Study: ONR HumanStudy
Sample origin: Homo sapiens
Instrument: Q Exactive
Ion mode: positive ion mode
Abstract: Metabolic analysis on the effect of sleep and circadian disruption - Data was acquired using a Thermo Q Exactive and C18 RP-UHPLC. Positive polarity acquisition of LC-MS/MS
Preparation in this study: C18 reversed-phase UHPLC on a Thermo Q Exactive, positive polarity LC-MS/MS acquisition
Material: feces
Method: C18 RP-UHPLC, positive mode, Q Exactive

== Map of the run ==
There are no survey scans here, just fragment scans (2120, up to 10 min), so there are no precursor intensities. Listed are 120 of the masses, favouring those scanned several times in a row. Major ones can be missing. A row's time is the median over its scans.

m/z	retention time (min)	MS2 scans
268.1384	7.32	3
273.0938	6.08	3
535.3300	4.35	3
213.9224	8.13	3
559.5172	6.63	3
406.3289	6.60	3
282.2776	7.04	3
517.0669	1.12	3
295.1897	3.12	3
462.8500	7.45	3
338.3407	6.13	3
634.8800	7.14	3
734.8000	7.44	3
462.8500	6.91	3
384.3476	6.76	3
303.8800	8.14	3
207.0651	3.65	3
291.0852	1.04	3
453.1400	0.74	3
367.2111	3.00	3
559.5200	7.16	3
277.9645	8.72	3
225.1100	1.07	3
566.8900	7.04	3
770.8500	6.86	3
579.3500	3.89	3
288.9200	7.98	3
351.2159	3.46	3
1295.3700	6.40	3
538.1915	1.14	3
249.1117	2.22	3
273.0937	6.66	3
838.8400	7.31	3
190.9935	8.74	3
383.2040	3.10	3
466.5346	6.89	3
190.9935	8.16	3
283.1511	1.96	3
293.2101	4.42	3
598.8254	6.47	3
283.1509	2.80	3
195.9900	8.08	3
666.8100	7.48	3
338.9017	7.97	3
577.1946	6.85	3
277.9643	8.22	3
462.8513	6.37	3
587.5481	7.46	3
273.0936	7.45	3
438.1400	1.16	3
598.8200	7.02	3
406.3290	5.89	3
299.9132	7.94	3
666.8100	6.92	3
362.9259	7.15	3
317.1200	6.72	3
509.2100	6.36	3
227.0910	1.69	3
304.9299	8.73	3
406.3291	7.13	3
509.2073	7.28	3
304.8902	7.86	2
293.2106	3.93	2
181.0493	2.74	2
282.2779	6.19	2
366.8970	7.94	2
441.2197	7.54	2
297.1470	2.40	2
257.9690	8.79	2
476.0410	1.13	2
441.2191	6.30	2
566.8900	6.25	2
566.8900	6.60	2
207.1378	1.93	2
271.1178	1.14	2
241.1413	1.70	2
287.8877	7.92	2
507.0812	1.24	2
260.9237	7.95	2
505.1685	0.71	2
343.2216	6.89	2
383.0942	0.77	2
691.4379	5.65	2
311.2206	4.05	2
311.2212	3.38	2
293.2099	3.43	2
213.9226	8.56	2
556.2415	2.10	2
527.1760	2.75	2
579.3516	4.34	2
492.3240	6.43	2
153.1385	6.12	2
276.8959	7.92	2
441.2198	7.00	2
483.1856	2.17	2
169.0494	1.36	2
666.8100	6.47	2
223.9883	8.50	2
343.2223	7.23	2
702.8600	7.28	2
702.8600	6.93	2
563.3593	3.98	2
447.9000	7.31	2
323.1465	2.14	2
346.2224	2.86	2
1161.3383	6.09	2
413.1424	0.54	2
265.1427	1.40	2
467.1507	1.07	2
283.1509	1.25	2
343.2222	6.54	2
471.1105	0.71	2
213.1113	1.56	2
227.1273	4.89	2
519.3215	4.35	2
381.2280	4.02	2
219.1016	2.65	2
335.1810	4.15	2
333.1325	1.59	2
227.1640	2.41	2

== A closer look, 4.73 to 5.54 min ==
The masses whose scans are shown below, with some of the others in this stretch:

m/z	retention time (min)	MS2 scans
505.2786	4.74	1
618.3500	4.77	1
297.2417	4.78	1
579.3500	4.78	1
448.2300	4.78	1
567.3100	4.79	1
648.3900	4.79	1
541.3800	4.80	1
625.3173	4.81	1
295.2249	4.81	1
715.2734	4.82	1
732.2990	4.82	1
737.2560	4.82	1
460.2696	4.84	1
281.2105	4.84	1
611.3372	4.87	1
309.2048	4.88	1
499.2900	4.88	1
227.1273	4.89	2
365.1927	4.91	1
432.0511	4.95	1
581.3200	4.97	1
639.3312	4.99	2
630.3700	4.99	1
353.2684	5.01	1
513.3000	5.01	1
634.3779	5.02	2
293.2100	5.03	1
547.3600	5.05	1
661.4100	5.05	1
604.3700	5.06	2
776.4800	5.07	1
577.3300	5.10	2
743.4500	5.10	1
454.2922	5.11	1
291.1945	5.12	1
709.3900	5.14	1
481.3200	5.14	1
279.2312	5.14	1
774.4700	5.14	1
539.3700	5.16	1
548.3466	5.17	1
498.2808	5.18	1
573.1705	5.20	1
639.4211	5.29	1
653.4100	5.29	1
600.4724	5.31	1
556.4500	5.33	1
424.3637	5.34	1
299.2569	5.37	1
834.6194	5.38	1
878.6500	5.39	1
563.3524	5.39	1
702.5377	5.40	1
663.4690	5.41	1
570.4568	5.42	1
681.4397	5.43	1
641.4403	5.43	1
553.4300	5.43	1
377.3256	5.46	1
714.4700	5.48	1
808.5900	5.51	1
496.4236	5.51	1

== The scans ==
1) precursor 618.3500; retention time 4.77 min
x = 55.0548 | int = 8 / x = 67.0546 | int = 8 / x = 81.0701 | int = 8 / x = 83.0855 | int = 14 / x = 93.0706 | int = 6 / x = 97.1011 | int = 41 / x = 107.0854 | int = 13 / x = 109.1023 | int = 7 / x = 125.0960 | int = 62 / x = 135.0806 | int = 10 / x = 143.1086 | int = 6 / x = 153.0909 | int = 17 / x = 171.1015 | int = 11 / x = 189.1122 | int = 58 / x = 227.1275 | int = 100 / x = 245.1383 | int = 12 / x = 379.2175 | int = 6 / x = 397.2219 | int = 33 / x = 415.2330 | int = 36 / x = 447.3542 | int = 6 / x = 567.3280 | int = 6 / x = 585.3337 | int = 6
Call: Best ion formula, uncertain: C30H52NO12+. This ion alone may not settle the call.
Assigned peaks:
55.0548 C4H7+
67.0546 C5H7+
81.0701 C6H9+
83.0855 C6H11+
93.0706 C7H9+
97.1011 C7H13+
107.0854 C8H11+
109.1023 C8H13+
125.0960 C8H13O+
135.0806 C9H11O+
153.0909 C9H13O2+
171.1015 C9H15O3+
189.1122 C9H17O4+
227.1275 C12H19O4+
245.1383 C12H21O5+
397.2219 C21H33O7+
415.2330 C21H35O8+

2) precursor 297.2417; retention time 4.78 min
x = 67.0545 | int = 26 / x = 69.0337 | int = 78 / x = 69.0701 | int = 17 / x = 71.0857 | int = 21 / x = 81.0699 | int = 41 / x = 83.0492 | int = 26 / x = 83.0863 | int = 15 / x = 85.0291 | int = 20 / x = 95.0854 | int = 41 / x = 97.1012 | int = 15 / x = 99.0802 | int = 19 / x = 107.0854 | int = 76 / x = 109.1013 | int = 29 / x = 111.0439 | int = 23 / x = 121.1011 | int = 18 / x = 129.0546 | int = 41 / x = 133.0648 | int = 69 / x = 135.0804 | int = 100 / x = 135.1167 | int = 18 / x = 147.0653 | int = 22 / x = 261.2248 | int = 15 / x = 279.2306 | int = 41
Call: Best ion formula, uncertain: C18H33O3+.
Assigned peaks:
67.0545 C5H7+
69.0337 C4H5O+
69.0701 C5H9+
71.0857 C5H11+
81.0699 C6H9+
83.0492 C5H7O+
83.0863 C6H11+
85.0291 C4H5O2+
95.0854 C7H11+
97.1012 C7H13+
99.0802 C6H11O+ (C12H22O2 lost)
107.0854 C8H11+ (C10H22O3 lost)
109.1013 C8H13+ (C10H20O3 lost)
111.0439 C6H7O2+ (C12H26O lost)
121.1011 C9H13+ (C9H20O3 lost)
129.0546 C6H9O3+ (C12H24 lost)
133.0648 C9H9O+
135.0804 C9H11O+
135.1167 C10H15+ (C8H18O3 lost)
279.2306 C18H31O2+ (H2O lost)

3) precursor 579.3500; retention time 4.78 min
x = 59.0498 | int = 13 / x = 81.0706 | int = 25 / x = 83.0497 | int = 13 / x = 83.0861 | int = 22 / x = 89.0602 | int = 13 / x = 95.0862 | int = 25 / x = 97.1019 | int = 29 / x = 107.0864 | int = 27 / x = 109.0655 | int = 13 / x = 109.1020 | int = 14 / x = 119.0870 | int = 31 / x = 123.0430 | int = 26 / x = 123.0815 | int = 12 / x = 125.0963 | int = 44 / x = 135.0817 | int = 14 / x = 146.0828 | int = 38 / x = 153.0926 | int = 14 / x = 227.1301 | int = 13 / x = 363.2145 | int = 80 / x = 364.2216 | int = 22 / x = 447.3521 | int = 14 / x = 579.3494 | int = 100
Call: By mass alone: 123.0815 C8H11O+, 109.1020 C8H13+, 109.0655 C7H9O+, 107.0864 C8H11+, 97.1019 C7H13+, 95.0862 C7H11+, 89.0602 C4H9O2+, 83.0861 C6H11+, 81.0706 C6H9+, 59.0498 C3H7O+. No formula scored well. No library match.

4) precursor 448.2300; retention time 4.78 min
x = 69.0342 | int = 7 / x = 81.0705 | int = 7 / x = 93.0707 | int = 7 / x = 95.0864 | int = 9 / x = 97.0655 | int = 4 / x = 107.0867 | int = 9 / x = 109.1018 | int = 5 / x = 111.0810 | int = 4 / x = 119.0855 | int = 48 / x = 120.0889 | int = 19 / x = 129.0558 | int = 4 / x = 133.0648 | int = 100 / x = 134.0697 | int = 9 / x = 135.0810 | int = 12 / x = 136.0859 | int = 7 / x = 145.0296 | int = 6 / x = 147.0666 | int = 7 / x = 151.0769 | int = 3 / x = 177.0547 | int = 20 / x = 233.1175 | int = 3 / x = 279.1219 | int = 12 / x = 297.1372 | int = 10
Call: Likely formula C24H30O7 ([M+NH4]+, ion C24H34NO7+).
Assigned peaks:
69.0342 C4H5O+
81.0705 C6H9+
93.0707 C7H9+
95.0864 C7H11+
107.0867 C8H11+
109.1018 C8H13+
119.0855 C9H11+
133.0648 C9H9O+
135.0810 C9H11O+
145.0296 C9H5O2+
177.0547 C10H9O3+
279.1219 C15H19O5+ (C9H15NO2 lost)

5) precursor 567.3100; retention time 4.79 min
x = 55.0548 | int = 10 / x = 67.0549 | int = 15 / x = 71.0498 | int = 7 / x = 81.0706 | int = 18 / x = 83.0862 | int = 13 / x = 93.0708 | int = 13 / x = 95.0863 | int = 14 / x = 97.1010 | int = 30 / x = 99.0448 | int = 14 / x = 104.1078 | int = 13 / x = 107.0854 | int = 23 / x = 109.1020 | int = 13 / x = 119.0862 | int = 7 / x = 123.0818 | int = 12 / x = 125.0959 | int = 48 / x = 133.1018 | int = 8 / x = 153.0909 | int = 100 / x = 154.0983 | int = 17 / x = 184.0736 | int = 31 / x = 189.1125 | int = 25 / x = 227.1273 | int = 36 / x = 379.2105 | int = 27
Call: By mass alone: 133.1018 C10H13+, 119.0862 C9H11+, 109.1020 C8H13+, 107.0854 C8H11+, 104.1078 C5H14NO+, 99.0448 C5H7O2+, 97.1010 C7H13+, 95.0863 C7H11+, 93.0708 C7H9+, 83.0862 C6H11+, 81.0706 C6H9+, 67.0549 C5H7+, 55.0548 C4H7+. No formula scored well. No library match.

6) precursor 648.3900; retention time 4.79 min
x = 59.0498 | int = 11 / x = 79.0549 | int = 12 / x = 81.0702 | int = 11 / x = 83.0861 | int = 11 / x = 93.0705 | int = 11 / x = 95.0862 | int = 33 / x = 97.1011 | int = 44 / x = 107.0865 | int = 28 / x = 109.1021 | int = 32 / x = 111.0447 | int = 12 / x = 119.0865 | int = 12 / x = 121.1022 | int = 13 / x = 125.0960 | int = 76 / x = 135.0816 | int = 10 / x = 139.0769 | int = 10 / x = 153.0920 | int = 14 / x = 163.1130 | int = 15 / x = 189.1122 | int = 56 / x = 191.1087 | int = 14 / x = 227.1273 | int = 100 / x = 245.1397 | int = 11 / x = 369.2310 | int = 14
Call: Likely formula C32H54O12 ([M+NH4]+, ion C32H58NO12+). A better scan would help confirm this.
Assigned peaks:
59.0498 C3H7O+
79.0549 C6H7+
81.0702 C6H9+
83.0861 C6H11+
93.0705 C7H9+
95.0862 C7H11+
97.1011 C7H13+
107.0865 C8H11+
109.1021 C8H13+
111.0447 C6H7O2+
119.0865 C9H11+
121.1022 C9H13+
125.0960 C8H13O+
135.0816 C9H11O+
153.0920 C9H13O2+
163.1130 C11H15O+
189.1122 C9H17O4+
227.1273 C12H19O4+
245.1397 C12H21O5+

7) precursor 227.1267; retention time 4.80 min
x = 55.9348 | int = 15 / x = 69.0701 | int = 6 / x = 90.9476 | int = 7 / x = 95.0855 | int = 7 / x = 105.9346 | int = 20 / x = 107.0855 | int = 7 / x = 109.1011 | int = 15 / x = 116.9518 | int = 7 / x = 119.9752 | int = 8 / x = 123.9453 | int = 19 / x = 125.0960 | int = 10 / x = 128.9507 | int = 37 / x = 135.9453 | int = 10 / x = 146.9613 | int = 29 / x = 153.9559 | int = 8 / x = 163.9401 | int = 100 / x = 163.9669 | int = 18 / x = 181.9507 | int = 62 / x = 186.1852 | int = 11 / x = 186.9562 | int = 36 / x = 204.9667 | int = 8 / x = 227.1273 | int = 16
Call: Reads as inorganic or metal-containing ion.

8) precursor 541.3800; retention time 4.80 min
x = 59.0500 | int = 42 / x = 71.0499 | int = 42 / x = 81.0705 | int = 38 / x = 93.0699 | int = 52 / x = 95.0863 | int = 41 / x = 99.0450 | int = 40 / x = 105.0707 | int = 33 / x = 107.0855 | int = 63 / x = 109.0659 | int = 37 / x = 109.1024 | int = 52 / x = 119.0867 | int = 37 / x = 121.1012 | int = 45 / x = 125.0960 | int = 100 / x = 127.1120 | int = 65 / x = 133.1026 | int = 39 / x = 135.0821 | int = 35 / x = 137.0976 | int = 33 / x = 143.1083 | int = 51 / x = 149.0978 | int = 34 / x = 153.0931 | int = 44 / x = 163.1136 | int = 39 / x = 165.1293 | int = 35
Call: By mass alone: 121.1012 C9H13+, 119.0867 C9H11+, 109.1024 C8H13+, 109.0659 C7H9O+, 107.0855 C8H11+, 105.0707 C8H9+, 99.0450 C5H7O2+, 95.0863 C7H11+, 93.0699 C7H9+, 81.0705 C6H9+, 71.0499 C4H7O+, 59.0500 C3H7O+. No formula scored well. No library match.

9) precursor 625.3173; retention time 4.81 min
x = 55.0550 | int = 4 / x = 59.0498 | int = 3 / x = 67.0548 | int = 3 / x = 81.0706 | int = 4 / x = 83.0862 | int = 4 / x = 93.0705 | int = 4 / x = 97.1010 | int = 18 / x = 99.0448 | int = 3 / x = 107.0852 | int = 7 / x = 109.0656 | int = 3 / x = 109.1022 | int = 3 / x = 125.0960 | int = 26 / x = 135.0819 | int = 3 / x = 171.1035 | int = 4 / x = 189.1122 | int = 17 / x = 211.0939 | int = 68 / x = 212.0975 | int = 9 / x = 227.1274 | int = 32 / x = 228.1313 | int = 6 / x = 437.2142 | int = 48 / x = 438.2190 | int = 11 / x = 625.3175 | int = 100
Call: Best ion formula, uncertain: C30H50NaO12+.
Assigned peaks:
55.0550 C4H7+
59.0498 C3H7O+
67.0548 C5H7+
81.0706 C6H9+
83.0862 C6H11+
93.0705 C7H9+
97.1010 C7H13+
99.0448 C5H7O2+
107.0852 C8H11+
109.0656 C7H9O+
109.1022 C8H13+
125.0960 C8H13O+
189.1122 C9H17O4+
211.0939 C9H16NaO4+
227.1274 C12H19O4+
625.3175 C30H50NaO12+ (precursor)

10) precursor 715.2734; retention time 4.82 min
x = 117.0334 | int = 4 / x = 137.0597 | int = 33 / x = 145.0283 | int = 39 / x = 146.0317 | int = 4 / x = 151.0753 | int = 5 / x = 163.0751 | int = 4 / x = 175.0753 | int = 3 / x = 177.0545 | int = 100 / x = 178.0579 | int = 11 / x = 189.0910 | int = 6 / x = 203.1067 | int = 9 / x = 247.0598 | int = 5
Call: Best ion formula, uncertain: C40H43O12+.
Assigned peaks:
117.0334 C8H5O+
137.0597 C8H9O2+
145.0283 C9H5O2+
151.0753 C9H11O2+
163.0751 C10H11O2+
177.0545 C10H9O3+
189.0910 C12H13O2+
203.1067 C13H15O2+
247.0598 C13H11O5+

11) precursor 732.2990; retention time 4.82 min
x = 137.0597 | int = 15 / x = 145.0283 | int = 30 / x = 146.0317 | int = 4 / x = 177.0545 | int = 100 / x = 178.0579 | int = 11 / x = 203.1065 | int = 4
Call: [M+NH4]+ of C40H42O12; best candidate, uncertain: COc1cc(C=CC(=O)OCC(Cc2ccc(O)c(OC)c2)C(COC(=O)C=Cc2ccc(O)c(OC)c2)Cc2ccc(O)c(OC)c2)ccc1O.
Assigned peaks:
137.0597 C8H9O2+
145.0283 C9H5O2+
177.0545 C10H9O3+
Candidates for C40H42O12 [M+NH4]+, with the chance of each:
COc1cc(C=CC(=O)OCC(Cc2ccc(O)c(OC)c2)C(COC(=O)C=Cc2ccc(O)c(OC)c2)Cc2ccc(O)c(OC)c2)ccc1O 64%
COc1ccc(C=CC(=O)OCC(Cc2ccc(O)c(OC)c2)C(COC(=O)C=Cc2ccc(O)c(OC)c2)Cc2ccc(O)c(OC)c2)cc1O 7%
something else 29%

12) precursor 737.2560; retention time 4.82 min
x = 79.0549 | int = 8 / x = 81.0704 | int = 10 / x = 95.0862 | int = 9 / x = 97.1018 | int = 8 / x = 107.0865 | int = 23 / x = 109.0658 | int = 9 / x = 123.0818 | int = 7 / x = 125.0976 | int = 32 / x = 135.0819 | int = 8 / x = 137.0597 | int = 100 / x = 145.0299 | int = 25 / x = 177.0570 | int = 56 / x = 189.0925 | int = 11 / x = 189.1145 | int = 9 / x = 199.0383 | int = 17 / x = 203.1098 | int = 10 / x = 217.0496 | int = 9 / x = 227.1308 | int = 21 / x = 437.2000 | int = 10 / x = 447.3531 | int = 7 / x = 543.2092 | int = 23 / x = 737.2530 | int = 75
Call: Elutes with scan 11, and the two masses fit one molecule, C40H42O12, as [M+NH4]+ there and [M+Na]+ here. Tentatively COc1cc(C=CC(=O)OCC(Cc2ccc(O)c(OC)c2)C(COC(=O)C=Cc2ccc(O)c(OC)c2)Cc2ccc(O)c(OC)c2)ccc1O or a related isomer (C40H42O12, [M+Na]+).
Assigned peaks:
79.0549 C6H7+
81.0704 C6H9+
95.0862 C7H11+
97.1018 C7H13+
107.0865 C8H11+
109.0658 C7H9O+
123.0818 C8H11O+
137.0597 C8H9O2+
189.0925 C12H13O2+
199.0383 C12H7O3+
217.0496 C12H9O4+
543.2092 C34H32NaO5+ (C6H10O7 lost)
737.2530 C40H42NaO12+ (precursor)
Candidates for C40H42O12 [M+Na]+, with the chance of each:
COc1cc(C=CC(=O)OCC(Cc2ccc(O)c(OC)c2)C(COC(=O)C=Cc2ccc(O)c(OC)c2)Cc2ccc(O)c(OC)c2)ccc1O 32%
something else 68%

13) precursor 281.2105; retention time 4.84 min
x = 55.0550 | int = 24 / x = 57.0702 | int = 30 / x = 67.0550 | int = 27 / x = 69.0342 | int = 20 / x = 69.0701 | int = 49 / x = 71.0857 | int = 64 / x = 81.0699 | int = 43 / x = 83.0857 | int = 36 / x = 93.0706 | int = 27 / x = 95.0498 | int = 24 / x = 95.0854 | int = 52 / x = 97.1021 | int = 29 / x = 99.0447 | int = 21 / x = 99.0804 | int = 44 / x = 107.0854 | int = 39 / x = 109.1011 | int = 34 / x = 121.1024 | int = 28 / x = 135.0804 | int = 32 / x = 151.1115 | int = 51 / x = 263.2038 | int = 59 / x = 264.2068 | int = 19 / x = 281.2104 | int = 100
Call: Likely formula C17H28O3 ([M+H]+, ion C17H29O3+).
Assigned peaks:
55.0550 C4H7+
57.0702 C4H9+
67.0550 C5H7+
69.0342 C4H5O+
69.0701 C5H9+
71.0857 C5H11+
81.0699 C6H9+
83.0857 C6H11+ (C11H18O3 lost)
93.0706 C7H9+ (C10H20O3 lost)
95.0498 C6H7O+ (C11H22O2 lost)
95.0854 C7H11+ (C10H18O3 lost)
97.1021 C7H13+ (C10H16O3 lost)
99.0447 C5H7O2+ (C12H22O lost)
99.0804 C6H11O+ (C11H18O2 lost)
107.0854 C8H11+ (C9H18O3 lost)
109.1011 C8H13+ (C9H16O3 lost)
121.1024 C9H13+ (C8H16O3 lost)
135.0804 C9H11O+ (C8H18O2 lost)
151.1115 C10H15O+ (C7H14O2 lost)
281.2104 C17H29O3+ (precursor)
Candidates for C17H28O3 [M+H]+, with the chance of each:
5-Pentyl-2-furanoctanoic acid, CCCCCc1ccc(CCCCCCCC(=O)O)o1 34%
something else 66%

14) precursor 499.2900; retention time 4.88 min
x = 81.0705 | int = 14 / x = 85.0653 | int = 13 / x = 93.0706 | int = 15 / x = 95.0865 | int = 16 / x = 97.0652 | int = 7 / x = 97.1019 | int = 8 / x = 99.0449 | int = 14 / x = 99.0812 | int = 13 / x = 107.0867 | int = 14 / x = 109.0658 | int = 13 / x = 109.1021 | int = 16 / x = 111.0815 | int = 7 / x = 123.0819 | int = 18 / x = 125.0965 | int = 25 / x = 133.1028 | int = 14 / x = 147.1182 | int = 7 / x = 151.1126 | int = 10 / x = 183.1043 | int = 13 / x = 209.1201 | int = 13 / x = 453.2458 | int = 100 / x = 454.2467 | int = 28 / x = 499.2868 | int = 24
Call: Precursor loses C2H6O to 453.2458. By mass alone: 151.1126 C10H15O+, 111.0815 C7H11O+, 109.1021 C8H13+, 109.0658 C7H9O+, 107.0867 C8H11+, 99.0812 C6H11O+, 99.0449 C5H7O2+, 97.1019 C7H13+, 95.0865 C7H11+, 93.0706 C7H9+, 81.0705 C6H9+. No formula scored well. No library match.

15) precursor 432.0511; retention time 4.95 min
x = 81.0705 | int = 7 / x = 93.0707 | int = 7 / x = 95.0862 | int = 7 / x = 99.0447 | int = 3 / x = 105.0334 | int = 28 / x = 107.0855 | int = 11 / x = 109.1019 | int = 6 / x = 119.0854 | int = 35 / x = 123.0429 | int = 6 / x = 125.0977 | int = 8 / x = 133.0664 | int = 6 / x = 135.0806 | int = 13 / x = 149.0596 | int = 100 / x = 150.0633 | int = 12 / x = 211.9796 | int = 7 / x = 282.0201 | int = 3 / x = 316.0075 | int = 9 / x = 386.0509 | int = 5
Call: By mass alone: 119.0854 C9H11+, 109.1019 C8H13+, 107.0855 C8H11+, 95.0862 C7H11+, 93.0707 C7H9+, 81.0705 C6H9+. No formula scored well. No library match.

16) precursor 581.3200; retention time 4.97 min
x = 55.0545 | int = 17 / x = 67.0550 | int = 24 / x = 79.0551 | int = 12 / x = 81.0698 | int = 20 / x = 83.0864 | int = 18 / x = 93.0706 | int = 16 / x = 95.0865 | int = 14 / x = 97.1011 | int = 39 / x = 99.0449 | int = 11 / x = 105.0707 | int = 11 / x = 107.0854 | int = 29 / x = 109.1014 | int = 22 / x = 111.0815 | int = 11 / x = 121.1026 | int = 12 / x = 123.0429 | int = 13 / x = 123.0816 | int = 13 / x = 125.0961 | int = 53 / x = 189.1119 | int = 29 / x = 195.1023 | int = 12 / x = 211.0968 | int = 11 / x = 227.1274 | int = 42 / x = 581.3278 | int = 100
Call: By mass alone: 123.0816 C8H11O+, 111.0815 C7H11O+, 109.1014 C8H13+, 107.0854 C8H11+, 105.0707 C8H9+, 99.0449 C5H7O2+, 97.1011 C7H13+, 95.0865 C7H11+, 93.0706 C7H9+, 83.0864 C6H11+, 81.0698 C6H9+, 79.0551 C6H7+, 67.0550 C5H7+, 55.0545 C4H7+. Ranked ion formulas (unconfirmed): C27H49O13+ 0.10. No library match.

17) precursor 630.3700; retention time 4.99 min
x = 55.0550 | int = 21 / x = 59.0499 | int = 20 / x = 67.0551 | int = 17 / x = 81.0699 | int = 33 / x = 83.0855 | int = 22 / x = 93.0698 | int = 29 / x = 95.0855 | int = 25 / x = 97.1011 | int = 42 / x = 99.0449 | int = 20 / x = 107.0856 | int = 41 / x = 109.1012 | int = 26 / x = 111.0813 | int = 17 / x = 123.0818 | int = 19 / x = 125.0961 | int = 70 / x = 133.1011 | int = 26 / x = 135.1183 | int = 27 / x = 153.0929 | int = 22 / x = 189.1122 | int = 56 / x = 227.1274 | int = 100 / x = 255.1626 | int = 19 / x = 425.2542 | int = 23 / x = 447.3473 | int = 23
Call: By mass alone: 133.1011 C10H13+, 123.0818 C8H11O+, 111.0813 C7H11O+, 109.1012 C8H13+, 107.0856 C8H11+, 99.0449 C5H7O2+, 97.1011 C7H13+, 95.0855 C7H11+, 93.0698 C7H9+, 83.0855 C6H11+, 81.0699 C6H9+, 67.0551 C5H7+, 59.0499 C3H7O+, 55.0550 C4H7+. No formula scored well. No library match.

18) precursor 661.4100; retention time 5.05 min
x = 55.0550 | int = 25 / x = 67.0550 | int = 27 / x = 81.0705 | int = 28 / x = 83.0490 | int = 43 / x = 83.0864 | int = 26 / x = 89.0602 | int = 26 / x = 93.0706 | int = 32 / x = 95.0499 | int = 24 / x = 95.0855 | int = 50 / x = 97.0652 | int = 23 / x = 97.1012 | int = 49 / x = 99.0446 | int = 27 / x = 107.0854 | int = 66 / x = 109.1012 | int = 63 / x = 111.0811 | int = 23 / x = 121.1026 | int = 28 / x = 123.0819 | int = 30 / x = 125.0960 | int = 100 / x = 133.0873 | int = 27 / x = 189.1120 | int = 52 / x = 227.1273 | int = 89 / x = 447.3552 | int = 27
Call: By mass alone: 109.1012 C8H13+, 107.0854 C8H11+, 97.1012 C7H13+, 95.0855 C7H11+, 95.0499 C6H7O+, 93.0706 C7H9+, 89.0602 C4H9O2+, 83.0864 C6H11+, 81.0705 C6H9+, 67.0550 C5H7+, 55.0550 C4H7+. No formula scored well. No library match.

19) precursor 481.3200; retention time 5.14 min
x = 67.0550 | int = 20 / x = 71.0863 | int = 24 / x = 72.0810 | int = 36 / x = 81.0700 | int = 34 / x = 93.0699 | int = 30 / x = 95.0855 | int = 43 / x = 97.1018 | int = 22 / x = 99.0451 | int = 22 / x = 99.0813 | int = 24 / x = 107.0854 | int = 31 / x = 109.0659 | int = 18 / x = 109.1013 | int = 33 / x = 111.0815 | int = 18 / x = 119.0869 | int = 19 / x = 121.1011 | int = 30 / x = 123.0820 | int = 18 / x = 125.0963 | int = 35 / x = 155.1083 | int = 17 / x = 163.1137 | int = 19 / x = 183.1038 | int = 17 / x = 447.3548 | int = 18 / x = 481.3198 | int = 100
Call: By mass alone: 121.1011 C9H13+, 111.0815 C7H11O+, 109.1013 C8H13+, 109.0659 C7H9O+, 107.0854 C8H11+, 99.0813 C6H11O+, 99.0451 C5H7O2+, 97.1018 C7H13+, 95.0855 C7H11+, 93.0699 C7H9+, 81.0700 C6H9+, 72.0810 C4H10N+, 71.0863 C5H11+, 67.0550 C5H7+. No formula scored well. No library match.

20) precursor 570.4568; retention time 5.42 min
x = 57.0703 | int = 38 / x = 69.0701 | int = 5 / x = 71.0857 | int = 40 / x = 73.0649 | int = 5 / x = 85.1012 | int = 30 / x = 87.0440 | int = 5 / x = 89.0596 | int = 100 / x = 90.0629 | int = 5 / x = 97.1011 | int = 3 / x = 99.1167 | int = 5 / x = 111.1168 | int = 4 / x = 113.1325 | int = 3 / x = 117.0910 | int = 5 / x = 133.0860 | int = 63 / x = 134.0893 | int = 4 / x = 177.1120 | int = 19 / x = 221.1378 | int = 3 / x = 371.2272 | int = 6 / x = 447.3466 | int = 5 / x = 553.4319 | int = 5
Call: Tentatively CCCCCCCCCCCCCOCCOCCOCCOCCOCCOCCOCCOCCO or a related isomer (C29H60O9, [M+NH4]+). Likely class: Organooxygen compounds.
Assigned peaks:
57.0703 C4H9+
69.0701 C5H9+
71.0857 C5H11+
73.0649 C4H9O+
85.1012 C6H13+
87.0440 C4H7O2+
89.0596 C4H9O2+
99.1167 C7H15+
117.0910 C6H13O2+
133.0860 C6H13O3+
177.1120 C8H17O4+
371.2272 C16H35O9+ (C13H29N lost)
553.4319 C29H61O9+ (NH3 lost)
Candidates for C29H60O9 [M+NH4]+, with the chance of each:
CCCCCCCCCCCCCOCCOCCOCCOCCOCCOCCOCCOCCO 41%
CC(C)CCCCCCCCCCOCCOCCOCCOCCOCCOCCOCCOCCO 10%
something else 49%

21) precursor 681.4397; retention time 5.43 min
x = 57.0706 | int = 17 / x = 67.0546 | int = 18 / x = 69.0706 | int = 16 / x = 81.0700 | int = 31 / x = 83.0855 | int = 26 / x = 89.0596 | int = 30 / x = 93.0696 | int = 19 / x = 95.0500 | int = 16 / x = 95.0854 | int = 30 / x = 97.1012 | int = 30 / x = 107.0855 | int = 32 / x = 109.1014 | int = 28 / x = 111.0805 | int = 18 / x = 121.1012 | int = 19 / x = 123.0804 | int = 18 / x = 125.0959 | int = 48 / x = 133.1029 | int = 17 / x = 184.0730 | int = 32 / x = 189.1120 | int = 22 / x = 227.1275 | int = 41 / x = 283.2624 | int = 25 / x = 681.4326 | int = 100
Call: By mass alone: 121.1012 C9H13+, 109.1014 C8H13+, 107.0855 C8H11+, 97.1012 C7H13+, 95.0854 C7H11+, 95.0500 C6H7O+, 93.0696 C7H9+, 89.0596 C4H9O2+, 83.0855 C6H11+, 81.0700 C6H9+, 69.0706 C5H9+, 67.0546 C5H7+, 57.0706 C4H9+. No formula scored well. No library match.

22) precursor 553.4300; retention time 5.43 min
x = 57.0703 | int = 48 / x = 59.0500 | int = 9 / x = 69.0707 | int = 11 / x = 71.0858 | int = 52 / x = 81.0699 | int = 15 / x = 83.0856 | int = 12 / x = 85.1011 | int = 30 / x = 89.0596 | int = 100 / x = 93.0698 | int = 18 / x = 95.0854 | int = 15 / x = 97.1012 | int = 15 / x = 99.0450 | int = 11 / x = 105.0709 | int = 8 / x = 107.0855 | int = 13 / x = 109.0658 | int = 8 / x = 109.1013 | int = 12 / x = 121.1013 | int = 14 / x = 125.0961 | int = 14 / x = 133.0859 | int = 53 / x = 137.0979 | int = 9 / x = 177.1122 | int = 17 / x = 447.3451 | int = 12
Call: Comes out with scan 20, and together they fit one molecule, C29H60O9, as [M+NH4]+ there and [M+H]+ here. The ion is then C29H61O9+.
Assigned peaks:
57.0703 C4H9+
59.0500 C3H7O+
69.0707 C5H9+
71.0858 C5H11+
81.0699 C6H9+
83.0856 C6H11+
85.1011 C6H13+
89.0596 C4H9O2+
93.0698 C7H9+
95.0854 C7H11+
97.1012 C7H13+
99.0450 C5H7O2+
105.0709 C8H9+
107.0855 C8H11+
109.0658 C7H9O+
109.1013 C8H13+
121.1013 C9H13+
125.0961 C8H13O+
133.0859 C6H13O3+
177.1122 C8H17O4+
Candidates for C29H60O9 [M+H]+, with the chance of each:
CCCCCCCCCCCCCOCCOCCOCCOCCOCCOCCOCCOCCO 8%
CCCCCCCCCCCCOCC(C)OCCOCCOCCOCCOCCOCCOCCO 6%
something else 86%

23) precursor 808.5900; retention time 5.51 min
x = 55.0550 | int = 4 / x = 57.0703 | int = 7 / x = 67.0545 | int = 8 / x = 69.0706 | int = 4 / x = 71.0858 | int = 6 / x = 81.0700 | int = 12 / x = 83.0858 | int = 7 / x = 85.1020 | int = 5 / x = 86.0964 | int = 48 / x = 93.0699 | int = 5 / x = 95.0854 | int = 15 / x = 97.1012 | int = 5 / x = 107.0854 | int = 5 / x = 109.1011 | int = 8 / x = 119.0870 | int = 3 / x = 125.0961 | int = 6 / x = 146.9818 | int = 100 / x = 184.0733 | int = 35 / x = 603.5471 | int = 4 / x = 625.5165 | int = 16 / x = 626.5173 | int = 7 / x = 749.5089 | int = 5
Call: Likely formula C44H84NO8P ([M+Na]+, ion C44H84NNaO8P+). Likely class: Glycerophospholipids.
Assigned peaks:
57.0703 C4H9+
67.0545 C5H7+
71.0858 C5H11+
81.0700 C6H9+
83.0858 C6H11+
85.1020 C6H13+
86.0964 C5H12N+
93.0699 C7H9+
95.0854 C7H11+
97.1012 C7H13+
107.0854 C8H11+
109.1011 C8H13+
125.0961 C8H13O+
146.9818 C2H5NaO4P+
749.5089 C41H75NaO8P+ (C3H9N lost)

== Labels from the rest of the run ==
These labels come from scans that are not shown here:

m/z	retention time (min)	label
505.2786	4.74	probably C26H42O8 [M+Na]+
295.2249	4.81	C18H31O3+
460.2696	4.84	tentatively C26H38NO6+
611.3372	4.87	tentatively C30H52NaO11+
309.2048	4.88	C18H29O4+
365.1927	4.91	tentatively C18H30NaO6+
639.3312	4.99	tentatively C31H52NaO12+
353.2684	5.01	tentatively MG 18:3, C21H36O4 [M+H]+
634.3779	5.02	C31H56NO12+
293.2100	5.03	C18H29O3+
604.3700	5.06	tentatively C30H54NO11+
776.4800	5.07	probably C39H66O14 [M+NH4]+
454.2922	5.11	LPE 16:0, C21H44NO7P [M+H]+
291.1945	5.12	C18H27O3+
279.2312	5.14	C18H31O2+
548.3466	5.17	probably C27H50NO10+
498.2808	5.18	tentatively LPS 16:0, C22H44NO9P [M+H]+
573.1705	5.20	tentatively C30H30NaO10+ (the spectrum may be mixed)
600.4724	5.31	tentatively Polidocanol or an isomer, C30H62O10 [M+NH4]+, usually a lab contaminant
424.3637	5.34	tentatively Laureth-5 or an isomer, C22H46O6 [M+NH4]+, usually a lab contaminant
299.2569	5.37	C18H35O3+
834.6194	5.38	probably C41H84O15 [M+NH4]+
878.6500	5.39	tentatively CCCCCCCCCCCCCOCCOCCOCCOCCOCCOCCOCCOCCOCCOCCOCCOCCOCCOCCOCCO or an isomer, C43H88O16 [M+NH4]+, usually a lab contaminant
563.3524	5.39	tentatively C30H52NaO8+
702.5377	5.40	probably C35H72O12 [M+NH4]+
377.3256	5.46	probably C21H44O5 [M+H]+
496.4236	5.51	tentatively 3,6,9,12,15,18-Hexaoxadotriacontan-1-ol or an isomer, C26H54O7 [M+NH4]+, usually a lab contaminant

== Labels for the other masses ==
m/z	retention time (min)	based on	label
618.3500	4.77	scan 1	tentatively C30H52NO12+
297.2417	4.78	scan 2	tentatively C18H33O3+
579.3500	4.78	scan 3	unknown
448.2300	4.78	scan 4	probably C24H30O7 [M+NH4]+
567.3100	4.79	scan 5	unknown
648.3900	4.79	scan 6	probably C32H54O12 [M+NH4]+
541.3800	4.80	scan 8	unknown
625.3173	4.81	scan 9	tentatively C30H50NaO12+
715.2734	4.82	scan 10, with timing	probably [M+H]+ of the molecule that gives 732.2990 (C40H42O12)
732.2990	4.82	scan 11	tentatively COc1cc(C=CC(=O)OCC(Cc2ccc(O)c(OC)c2)C(COC(=O)C=Cc2ccc(O)c(OC)c2)Cc2ccc(O)c(OC)c2)ccc1O, C40H42O12 [M+NH4]+
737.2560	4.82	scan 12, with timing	probably [M+Na]+ of the molecule that gives 732.2990 (C40H42O12)
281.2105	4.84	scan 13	probably C17H28O3 [M+H]+
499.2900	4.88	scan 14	unknown
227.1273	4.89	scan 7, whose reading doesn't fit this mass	unknown
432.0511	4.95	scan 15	unknown
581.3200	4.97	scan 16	unknown
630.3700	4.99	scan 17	unknown
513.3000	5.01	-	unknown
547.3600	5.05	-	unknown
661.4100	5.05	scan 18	unknown
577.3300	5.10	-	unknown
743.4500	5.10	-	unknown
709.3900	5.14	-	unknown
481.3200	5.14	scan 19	unknown
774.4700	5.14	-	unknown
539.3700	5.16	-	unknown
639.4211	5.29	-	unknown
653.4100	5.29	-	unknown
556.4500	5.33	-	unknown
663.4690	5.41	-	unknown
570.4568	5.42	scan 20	tentatively CCCCCCCCCCCCCOCCOCCOCCOCCOCCOCCOCCOCCO or an isomer, C29H60O9 [M+NH4]+, usually a lab contaminant
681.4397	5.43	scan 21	unknown
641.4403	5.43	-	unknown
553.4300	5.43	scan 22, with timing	probably [M+H]+ of the molecule that gives 570.4568 (tentatively CCCCCCCCCCCCCOCCOCCOCCOCCOCCOCCOCCOCCO or an isomer), usually a lab contaminant
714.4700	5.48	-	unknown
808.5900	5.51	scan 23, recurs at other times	probably C44H84NO8P [M+Na]+ (perhaps background, or a peak's tail)

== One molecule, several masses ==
- At 4.82 min, 3 masses probably come from one molecule, tentatively COc1cc(C=CC(=O)OCC(Cc2ccc(O)c(OC)c2)C(COC(=O)C=Cc2ccc(O)c(OC)c2)Cc2ccc(O)c(OC)c2)ccc1O (C40H42O12): 732.2990 [M+NH4]+, 715.2734 [M+H]+ and 737.2560 [M+Na]+.
- At 5.42 min, 2 masses probably come from one molecule, tentatively CCCCCCCCCCCCCOCCOCCOCCOCCOCCOCCOCCOCCO or an isomer (C29H60O9), usually a lab contaminant: 570.4568 [M+NH4]+ and 553.4300 [M+H]+.